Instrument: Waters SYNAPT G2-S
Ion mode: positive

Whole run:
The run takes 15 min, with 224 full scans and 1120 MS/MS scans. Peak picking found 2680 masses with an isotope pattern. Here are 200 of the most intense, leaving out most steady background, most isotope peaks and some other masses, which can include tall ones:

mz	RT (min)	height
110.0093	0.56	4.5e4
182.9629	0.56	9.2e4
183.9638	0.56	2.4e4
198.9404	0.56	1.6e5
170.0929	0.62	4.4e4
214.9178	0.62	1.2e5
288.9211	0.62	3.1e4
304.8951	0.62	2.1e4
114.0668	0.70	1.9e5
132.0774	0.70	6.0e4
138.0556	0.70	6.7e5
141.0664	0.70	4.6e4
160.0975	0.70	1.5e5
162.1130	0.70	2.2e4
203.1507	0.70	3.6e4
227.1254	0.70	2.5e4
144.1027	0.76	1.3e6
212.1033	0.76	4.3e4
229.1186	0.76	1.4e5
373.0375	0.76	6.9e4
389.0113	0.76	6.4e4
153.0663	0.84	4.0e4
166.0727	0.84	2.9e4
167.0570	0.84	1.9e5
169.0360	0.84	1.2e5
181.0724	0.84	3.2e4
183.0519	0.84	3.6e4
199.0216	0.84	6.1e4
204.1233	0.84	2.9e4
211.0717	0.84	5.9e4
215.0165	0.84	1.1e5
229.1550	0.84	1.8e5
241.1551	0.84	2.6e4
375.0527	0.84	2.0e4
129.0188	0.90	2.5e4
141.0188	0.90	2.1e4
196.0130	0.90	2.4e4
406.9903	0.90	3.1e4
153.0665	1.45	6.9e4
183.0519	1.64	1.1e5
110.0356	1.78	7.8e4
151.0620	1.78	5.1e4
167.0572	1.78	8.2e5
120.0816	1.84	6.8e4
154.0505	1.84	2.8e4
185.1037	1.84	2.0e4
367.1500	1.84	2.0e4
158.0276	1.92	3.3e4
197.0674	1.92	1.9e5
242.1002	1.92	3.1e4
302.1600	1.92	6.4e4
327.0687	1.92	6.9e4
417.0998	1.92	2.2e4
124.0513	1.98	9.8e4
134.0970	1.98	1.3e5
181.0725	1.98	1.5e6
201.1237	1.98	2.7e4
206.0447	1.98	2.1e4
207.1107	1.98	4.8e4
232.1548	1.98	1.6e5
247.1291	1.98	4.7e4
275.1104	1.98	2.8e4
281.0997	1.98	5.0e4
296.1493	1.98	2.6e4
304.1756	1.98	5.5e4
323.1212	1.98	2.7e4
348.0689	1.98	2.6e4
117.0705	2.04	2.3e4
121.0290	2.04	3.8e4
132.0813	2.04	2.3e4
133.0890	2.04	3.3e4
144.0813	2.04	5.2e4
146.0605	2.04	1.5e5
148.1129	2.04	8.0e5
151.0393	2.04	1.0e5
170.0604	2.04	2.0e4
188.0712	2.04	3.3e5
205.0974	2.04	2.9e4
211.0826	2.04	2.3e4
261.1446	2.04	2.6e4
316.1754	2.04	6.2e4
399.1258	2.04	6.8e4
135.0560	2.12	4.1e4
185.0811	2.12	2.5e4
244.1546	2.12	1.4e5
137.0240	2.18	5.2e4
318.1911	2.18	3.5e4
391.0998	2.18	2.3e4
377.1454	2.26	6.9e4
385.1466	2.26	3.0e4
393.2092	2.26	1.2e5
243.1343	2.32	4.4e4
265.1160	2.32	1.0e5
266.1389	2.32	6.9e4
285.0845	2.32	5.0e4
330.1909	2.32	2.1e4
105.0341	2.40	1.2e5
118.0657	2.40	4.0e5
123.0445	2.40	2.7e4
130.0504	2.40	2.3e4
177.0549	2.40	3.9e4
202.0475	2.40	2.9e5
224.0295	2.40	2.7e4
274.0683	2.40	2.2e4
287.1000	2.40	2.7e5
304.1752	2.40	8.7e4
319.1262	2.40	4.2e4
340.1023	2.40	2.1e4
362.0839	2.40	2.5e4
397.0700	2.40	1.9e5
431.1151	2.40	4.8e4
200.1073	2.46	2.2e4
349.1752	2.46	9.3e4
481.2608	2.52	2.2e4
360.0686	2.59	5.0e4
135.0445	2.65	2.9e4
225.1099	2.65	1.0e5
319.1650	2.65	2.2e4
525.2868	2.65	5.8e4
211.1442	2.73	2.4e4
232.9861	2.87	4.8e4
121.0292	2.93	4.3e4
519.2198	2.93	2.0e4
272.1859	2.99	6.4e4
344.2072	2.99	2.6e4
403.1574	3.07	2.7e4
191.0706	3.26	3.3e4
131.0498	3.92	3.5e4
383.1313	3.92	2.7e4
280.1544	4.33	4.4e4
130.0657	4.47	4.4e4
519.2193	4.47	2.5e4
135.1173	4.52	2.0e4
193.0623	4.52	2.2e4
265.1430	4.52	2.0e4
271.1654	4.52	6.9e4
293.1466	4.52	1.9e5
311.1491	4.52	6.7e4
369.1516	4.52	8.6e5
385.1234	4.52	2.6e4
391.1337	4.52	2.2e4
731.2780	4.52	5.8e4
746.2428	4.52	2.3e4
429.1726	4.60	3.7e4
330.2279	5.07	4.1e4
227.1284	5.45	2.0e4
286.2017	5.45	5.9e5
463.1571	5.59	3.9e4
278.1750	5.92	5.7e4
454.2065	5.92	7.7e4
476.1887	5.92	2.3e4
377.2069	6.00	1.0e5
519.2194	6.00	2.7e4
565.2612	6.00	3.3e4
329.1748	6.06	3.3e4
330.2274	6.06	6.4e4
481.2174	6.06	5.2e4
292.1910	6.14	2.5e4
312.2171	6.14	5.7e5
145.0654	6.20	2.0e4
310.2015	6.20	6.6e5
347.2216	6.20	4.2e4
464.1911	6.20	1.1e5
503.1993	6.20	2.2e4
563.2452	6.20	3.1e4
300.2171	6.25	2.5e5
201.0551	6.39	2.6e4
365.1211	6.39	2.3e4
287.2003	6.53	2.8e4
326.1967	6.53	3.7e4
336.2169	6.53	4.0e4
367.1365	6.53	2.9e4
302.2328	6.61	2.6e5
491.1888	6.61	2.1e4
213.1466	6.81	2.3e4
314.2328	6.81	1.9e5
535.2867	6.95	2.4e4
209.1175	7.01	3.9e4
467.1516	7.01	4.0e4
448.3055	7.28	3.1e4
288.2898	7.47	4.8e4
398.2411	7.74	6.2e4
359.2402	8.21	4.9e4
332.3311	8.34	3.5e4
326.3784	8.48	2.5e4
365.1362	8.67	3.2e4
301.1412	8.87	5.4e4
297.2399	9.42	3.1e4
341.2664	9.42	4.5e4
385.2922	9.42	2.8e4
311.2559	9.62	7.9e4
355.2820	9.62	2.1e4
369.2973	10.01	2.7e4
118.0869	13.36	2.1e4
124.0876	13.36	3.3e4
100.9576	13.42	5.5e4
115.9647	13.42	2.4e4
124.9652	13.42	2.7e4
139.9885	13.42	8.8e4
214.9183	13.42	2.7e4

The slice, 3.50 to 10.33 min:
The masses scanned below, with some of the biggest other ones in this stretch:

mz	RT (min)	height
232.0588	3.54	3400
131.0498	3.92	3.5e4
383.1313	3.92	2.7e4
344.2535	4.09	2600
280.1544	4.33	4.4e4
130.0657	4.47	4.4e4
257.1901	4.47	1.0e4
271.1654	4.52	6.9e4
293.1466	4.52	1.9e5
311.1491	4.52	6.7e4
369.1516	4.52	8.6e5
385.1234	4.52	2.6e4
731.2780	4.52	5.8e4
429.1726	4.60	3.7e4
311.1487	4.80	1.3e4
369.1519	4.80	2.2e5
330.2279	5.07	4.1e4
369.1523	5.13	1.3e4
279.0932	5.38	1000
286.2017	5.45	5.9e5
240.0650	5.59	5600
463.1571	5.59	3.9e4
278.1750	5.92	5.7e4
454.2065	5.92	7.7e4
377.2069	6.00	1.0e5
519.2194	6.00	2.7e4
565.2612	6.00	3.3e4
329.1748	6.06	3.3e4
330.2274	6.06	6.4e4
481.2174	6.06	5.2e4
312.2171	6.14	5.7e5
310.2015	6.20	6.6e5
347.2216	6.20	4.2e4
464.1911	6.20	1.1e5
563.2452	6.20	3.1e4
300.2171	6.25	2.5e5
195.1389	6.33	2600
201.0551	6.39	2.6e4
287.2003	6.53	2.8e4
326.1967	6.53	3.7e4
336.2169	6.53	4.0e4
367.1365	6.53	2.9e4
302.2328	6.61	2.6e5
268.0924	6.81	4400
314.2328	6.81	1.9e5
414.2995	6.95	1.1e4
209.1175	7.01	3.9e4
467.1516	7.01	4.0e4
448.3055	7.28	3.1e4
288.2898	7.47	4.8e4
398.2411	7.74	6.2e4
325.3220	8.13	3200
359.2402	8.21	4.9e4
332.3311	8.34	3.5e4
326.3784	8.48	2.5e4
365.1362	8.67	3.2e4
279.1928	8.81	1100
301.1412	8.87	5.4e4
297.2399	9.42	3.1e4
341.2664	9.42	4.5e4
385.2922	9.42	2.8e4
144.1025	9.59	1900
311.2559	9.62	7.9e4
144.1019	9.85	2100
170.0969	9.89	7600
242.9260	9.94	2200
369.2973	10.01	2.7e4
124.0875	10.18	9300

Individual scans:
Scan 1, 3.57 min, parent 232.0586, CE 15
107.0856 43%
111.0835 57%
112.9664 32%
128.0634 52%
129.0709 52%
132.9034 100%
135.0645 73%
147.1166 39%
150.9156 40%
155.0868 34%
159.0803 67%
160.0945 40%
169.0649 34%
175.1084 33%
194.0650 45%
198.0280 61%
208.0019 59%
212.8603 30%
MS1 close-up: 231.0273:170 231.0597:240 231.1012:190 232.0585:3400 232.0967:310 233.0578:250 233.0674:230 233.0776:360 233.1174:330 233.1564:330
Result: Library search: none. Formula: undetermined. Small ions: 155.0868 C12H11+, 107.0856 C8H11+.

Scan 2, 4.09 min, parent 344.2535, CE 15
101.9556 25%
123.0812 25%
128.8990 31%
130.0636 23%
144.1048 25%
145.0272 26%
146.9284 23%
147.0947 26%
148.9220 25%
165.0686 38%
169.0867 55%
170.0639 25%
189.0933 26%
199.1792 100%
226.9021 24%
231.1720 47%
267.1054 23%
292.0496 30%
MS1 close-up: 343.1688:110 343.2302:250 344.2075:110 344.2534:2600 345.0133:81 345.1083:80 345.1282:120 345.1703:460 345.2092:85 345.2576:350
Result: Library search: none. Ranked ion formulas (unconfirmed): C17H34N3O4+, score 0.17.

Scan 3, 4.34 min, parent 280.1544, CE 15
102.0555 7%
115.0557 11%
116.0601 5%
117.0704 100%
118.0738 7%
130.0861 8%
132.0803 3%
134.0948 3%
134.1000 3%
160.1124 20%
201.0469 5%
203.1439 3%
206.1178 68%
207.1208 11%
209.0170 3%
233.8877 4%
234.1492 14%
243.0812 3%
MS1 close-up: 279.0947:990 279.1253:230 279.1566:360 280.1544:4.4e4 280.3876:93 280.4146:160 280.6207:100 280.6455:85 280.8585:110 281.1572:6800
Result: Composition C15H22NO4+; not identified further. Likely class: Carboxylic acids and derivatives.
Peak assignments: 234.1492: C14H20NO2+ | 206.1178: C12H16NO2+ | 160.1124: C11H14N+ | 130.0861: C6H12NO2+ | 117.0704: C9H9+ | 115.0557: C9H7+ | 102.0555: C4H8NO2+

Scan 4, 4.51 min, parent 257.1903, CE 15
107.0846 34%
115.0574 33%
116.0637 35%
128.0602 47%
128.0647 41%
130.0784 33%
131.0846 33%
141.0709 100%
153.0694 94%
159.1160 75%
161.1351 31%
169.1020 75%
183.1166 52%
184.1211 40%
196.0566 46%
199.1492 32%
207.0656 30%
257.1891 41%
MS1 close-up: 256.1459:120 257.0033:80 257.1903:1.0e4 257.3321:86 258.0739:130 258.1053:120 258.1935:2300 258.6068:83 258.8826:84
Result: Best ion formula, uncertain: C18H25O+. Much of the strong signal is not assigned to this ion.

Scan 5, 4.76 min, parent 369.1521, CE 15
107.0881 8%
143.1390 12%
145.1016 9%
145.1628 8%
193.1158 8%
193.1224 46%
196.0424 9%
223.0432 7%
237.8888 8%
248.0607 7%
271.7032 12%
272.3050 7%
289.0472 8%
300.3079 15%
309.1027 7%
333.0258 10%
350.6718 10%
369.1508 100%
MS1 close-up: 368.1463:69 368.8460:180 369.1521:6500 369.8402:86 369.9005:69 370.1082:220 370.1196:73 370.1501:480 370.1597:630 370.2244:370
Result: Best ion formula, uncertain: C16H26NaO8+. A better scan would help confirm this.

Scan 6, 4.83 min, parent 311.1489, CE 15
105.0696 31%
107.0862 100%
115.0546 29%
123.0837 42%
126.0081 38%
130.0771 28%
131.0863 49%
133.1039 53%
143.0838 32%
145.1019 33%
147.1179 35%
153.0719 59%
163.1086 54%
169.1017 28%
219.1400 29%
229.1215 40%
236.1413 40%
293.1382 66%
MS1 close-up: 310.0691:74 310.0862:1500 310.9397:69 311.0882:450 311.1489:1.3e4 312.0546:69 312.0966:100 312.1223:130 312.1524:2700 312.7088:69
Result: Composition C16H23O6+; not identified further. Much of the strong signal is not assigned to this ion.

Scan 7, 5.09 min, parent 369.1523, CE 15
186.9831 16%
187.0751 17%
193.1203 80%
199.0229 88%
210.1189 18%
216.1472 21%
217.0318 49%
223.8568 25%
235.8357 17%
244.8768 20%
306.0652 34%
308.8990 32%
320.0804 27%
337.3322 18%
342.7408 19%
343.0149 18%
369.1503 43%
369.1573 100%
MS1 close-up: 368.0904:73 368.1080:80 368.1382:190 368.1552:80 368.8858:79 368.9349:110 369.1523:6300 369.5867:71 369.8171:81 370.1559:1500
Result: Best ion formula, uncertain: C16H26NaO8+.

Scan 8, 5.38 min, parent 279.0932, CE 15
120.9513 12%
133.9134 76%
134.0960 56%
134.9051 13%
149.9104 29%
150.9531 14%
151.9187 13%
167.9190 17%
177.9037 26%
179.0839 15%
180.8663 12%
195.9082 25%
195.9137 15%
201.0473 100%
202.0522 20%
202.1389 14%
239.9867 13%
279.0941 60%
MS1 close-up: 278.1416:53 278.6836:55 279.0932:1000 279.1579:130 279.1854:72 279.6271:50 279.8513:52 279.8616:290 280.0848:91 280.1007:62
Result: Tentatively Triphenylphosphine oxide, O=P(c1ccccc1)(c1ccccc1)c1ccccc1 (C18H15OP, [M+H]+). Much of the strong signal is not assigned to this ion. The spectrum may be mixed.

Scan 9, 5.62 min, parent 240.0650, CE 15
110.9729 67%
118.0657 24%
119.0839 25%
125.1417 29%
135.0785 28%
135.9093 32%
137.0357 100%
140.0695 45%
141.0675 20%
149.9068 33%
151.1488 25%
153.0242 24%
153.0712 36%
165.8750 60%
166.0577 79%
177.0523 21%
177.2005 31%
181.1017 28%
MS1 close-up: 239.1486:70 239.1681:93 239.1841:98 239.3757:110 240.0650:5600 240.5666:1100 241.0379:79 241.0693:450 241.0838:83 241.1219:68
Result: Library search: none. Formula: undetermined. Small ions: 118.0657 C8H8N+.

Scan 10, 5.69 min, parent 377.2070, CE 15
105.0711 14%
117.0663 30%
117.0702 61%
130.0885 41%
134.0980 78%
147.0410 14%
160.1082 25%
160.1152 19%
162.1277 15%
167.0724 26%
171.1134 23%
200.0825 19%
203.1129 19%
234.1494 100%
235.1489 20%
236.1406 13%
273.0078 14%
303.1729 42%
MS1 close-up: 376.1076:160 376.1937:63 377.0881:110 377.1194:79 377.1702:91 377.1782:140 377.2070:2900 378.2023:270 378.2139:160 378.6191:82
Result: Likely Enalapril, CCOC(=O)C(CCc1ccccc1)NC(C)C(=O)N1CCCC1C(=O)O or a close isomer (C20H28N2O5, [M+H]+). Likely class: Carboxylic acids and derivatives.
Peak assignments: 303.1729: C17H23N2O3+ | 235.1489: C18H19+ | 234.1494: C14H20NO2+ | 171.1134: C8H15N2O2+ | 162.1277: C11H16N+ | 147.0410: C4H7N2O4+ | 134.0980: C9H12N+ | 117.0702: C9H9+ | 117.0663: C4H9N2O2+ | 105.0711: C8H9+

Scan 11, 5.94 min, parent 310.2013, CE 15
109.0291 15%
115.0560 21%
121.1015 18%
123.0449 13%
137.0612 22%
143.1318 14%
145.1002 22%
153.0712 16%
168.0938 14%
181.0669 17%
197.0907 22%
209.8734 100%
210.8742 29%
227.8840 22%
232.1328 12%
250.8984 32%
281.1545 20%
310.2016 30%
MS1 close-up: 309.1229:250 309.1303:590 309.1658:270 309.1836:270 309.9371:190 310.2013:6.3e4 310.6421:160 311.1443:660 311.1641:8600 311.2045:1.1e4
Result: Best ion formula, uncertain: C17H28NO4+. A better scan would help confirm this. Much of the strong signal is not assigned to this ion.

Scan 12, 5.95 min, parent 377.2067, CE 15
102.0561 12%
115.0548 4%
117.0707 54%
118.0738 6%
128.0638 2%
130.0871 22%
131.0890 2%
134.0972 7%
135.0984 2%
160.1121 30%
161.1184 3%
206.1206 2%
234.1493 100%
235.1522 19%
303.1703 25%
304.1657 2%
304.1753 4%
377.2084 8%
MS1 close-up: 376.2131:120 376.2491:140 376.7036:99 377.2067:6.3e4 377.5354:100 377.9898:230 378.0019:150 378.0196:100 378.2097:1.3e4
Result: [M+H]+, C20H28N2O5, CCOC(=O)C(CCc1ccccc1)NC(C)C(=O)N1CCCC1C(=O)O, Enalapril [level 2]. Compound class: Organic acids and derivatives / Carboxylic acids and derivatives.
Peak assignments: 377.2084: C20H29N2O5+ precursor | 303.1703: C17H23N2O3+ (*C(CCc1ccccc1)NC(C)C(=O)N1CCCC1C(=O)O) | 234.1493: C14H20NO2+ (*C(C)NC(CCc1ccccc1)C(=O)OCC) | 160.1121: C11H14N+ | 134.0972: C9H12N+ | 130.0871: C6H12NO2+ | 117.0707: C9H9+ | 102.0561: C4H8NO2+

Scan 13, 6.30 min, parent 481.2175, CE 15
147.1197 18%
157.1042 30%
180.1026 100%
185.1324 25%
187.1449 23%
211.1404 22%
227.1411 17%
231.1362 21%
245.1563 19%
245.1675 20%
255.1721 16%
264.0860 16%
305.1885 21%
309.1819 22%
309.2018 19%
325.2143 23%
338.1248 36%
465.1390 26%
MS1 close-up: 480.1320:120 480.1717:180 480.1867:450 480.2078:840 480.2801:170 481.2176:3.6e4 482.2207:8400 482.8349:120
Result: Best ion formula, uncertain: C23H33N2O9+. Another ion of the same compound would help confirm this.
Peak assignments: 338.1248: C16H20NO7+ | 309.1819: C16H25N2O4+ | 264.0860: C13H14NO5+ | 255.1721: C13H23N2O3+ | 227.1411: C11H19N2O3+ | 187.1449: C9H19N2O2+ | 185.1324: C14H17+ | 180.1026: C10H14NO2+

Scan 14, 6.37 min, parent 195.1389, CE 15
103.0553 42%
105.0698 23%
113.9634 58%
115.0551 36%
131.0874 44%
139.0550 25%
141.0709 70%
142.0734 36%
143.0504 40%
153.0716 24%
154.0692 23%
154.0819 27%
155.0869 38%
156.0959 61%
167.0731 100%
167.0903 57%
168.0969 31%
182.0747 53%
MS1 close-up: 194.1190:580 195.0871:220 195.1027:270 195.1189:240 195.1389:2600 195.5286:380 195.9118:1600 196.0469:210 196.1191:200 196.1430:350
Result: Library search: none. Formula: undetermined. Small ions: 105.0698 C8H9+. The spectrum may be mixed.

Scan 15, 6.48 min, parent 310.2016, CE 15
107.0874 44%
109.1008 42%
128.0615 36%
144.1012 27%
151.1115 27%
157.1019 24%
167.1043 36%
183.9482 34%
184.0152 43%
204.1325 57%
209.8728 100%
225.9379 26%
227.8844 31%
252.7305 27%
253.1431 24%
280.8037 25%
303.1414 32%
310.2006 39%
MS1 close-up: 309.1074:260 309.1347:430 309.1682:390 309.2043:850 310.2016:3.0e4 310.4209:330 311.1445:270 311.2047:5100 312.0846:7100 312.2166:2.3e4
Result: Best ion formula, uncertain: C17H28NO4+. A better scan would help confirm this. Much of the strong signal is not assigned to this ion.

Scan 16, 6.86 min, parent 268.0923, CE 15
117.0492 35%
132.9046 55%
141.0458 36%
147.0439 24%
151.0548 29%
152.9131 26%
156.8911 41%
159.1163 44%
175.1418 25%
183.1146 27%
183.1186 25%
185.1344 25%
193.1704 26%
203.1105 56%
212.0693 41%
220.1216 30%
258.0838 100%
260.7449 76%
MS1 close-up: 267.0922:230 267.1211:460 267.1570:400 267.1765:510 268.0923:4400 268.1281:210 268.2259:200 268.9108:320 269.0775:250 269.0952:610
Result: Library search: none. Formula: undetermined.

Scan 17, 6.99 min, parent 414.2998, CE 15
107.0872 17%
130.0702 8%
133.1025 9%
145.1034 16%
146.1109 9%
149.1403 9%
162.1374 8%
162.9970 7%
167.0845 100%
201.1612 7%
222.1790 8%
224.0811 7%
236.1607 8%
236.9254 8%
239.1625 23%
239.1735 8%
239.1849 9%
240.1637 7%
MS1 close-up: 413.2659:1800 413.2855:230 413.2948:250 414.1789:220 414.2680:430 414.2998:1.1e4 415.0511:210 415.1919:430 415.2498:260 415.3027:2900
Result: Best ion formula, uncertain: C26H40NO3+.
Peak assignments: 239.1625: C14H23O3+ | 167.0845: C13H11+ | 133.1025: C10H13+

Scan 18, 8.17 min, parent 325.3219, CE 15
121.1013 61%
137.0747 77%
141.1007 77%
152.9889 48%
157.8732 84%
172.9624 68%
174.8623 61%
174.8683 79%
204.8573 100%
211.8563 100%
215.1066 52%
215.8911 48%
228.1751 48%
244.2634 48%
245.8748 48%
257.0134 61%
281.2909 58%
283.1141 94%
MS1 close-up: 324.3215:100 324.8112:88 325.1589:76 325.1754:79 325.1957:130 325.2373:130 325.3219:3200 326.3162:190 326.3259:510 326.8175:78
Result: Composition C20H41N2O+; not identified further. A better scan would help confirm this. Much of the strong signal is not assigned to this ion.

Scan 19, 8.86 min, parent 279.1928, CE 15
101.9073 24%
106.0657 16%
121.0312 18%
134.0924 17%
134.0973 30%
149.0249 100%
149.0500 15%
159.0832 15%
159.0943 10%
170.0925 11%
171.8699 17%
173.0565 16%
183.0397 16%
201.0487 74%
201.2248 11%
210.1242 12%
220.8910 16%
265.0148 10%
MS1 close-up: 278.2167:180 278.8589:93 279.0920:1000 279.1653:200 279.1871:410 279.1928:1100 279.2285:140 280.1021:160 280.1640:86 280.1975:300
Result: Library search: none. Formula: undetermined. The spectrum may be mixed.

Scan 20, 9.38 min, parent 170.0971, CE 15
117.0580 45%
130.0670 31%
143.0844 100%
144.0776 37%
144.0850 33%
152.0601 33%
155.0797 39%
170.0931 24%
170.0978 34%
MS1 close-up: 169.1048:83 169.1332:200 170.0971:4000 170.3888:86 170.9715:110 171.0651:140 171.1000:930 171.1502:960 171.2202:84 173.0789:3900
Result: Best ion formula, uncertain: C12H12N+.

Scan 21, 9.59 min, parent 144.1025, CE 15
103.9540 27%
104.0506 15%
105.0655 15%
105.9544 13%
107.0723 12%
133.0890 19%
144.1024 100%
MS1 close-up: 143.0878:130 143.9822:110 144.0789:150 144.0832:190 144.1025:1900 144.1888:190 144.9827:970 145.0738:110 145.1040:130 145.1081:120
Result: Best ion formula, uncertain: C7H14NO2+. The spectrum may be mixed.

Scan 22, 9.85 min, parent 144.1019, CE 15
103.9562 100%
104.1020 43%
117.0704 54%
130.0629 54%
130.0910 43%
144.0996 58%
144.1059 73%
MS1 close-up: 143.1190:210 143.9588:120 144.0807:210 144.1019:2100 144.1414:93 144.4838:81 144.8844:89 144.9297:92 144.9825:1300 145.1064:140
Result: Best ion formula, uncertain: C7H14NO2+. Much of the strong signal is not assigned to this ion. The spectrum may be mixed.

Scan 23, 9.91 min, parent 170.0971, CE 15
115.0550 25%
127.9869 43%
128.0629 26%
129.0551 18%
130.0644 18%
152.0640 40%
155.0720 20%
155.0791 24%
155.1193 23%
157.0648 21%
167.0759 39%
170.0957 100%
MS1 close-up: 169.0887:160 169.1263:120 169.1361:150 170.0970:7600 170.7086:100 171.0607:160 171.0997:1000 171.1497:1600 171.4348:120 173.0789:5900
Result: Composition C12H12N+; not identified further. A better scan would help confirm this.

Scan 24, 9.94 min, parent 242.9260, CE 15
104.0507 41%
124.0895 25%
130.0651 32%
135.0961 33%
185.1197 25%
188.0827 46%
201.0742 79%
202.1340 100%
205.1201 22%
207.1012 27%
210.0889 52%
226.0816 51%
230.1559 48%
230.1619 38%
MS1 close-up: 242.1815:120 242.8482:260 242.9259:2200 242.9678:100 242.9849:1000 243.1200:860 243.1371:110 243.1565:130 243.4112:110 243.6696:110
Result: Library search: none. Formula: undetermined. The spectrum may be mixed.

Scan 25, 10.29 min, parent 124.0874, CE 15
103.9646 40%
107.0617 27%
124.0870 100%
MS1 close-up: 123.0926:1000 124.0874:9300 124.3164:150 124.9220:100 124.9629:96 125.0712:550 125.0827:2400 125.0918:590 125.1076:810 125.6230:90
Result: Composition C6H10N3+; not identified further. A better scan would help confirm this.

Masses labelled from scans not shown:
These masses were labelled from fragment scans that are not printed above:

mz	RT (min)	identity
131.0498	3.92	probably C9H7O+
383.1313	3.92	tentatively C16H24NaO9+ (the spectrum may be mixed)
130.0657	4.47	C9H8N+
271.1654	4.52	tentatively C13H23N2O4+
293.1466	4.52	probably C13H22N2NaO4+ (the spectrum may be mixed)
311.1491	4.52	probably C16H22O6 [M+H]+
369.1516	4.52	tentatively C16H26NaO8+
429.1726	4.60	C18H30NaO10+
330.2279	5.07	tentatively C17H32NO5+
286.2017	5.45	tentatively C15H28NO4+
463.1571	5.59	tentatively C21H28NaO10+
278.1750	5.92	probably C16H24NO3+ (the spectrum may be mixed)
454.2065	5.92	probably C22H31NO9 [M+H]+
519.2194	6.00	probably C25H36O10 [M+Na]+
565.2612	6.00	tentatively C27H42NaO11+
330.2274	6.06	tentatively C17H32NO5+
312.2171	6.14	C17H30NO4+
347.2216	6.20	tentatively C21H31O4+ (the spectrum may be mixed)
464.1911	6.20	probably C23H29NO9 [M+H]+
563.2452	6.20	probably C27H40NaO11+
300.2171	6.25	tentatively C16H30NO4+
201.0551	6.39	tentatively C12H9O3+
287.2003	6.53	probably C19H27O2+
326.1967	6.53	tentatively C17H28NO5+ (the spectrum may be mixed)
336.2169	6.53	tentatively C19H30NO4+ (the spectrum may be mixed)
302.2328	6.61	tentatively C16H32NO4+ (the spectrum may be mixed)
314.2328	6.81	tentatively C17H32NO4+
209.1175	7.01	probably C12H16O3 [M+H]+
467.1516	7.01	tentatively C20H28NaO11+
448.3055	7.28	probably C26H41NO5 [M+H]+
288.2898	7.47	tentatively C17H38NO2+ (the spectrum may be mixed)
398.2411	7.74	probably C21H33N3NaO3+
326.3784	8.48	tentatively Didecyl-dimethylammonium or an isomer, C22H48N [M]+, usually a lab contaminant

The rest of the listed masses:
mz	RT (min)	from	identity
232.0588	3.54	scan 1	not assigned
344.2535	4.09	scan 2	not assigned
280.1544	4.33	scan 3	C15H22NO4+
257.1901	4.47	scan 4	tentatively C18H25O+ (the spectrum may be mixed)
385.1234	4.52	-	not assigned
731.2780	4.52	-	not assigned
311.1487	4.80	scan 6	probably C16H23O6+ (the spectrum may be mixed)
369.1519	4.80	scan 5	tentatively C16H26NaO8+
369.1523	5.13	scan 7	tentatively C16H26NaO8+
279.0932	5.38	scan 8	tentatively Triphenylphosphine oxide, C18H15OP [M+H]+ (the spectrum may be mixed), usually a lab contaminant
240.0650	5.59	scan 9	not assigned
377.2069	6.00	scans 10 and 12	likely Enalapril or an isomer, C20H28N2O5 [M+H]+
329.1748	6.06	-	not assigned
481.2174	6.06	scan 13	tentatively C23H33N2O9+
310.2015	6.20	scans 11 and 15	tentatively C17H28NO4+ (the spectrum may be mixed)
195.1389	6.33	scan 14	not assigned
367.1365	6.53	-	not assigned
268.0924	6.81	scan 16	not assigned
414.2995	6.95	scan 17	tentatively C26H40NO3+
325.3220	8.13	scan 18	probably C20H41N2O+ (the spectrum may be mixed)
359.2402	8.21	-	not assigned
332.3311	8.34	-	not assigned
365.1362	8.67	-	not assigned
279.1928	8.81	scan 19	not assigned
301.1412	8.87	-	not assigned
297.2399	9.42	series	likely a PEG-type polymer or detergent, one of a series 44.026 Da apart in neutral mass
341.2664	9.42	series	likely a PEG-type polymer or detergent, one of a series 44.026 Da apart in neutral mass
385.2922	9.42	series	likely a PEG-type polymer or detergent, one of a series 44.026 Da apart in neutral mass
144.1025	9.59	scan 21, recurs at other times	tentatively C7H14NO2+ (the spectrum may be mixed) (perhaps background, or a peak's tail)
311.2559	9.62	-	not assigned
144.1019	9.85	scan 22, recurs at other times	tentatively C7H14NO2+ (the spectrum may be mixed) (perhaps background, or a peak's tail)
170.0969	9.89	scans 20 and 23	tentatively C12H12N+
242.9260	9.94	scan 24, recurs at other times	not assigned (perhaps background, or a peak's tail)
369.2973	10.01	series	likely a PEG-type polymer or detergent, one of a series 44.026 Da apart in neutral mass
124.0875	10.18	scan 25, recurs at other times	probably C6H10N3+ (perhaps background, or a peak's tail)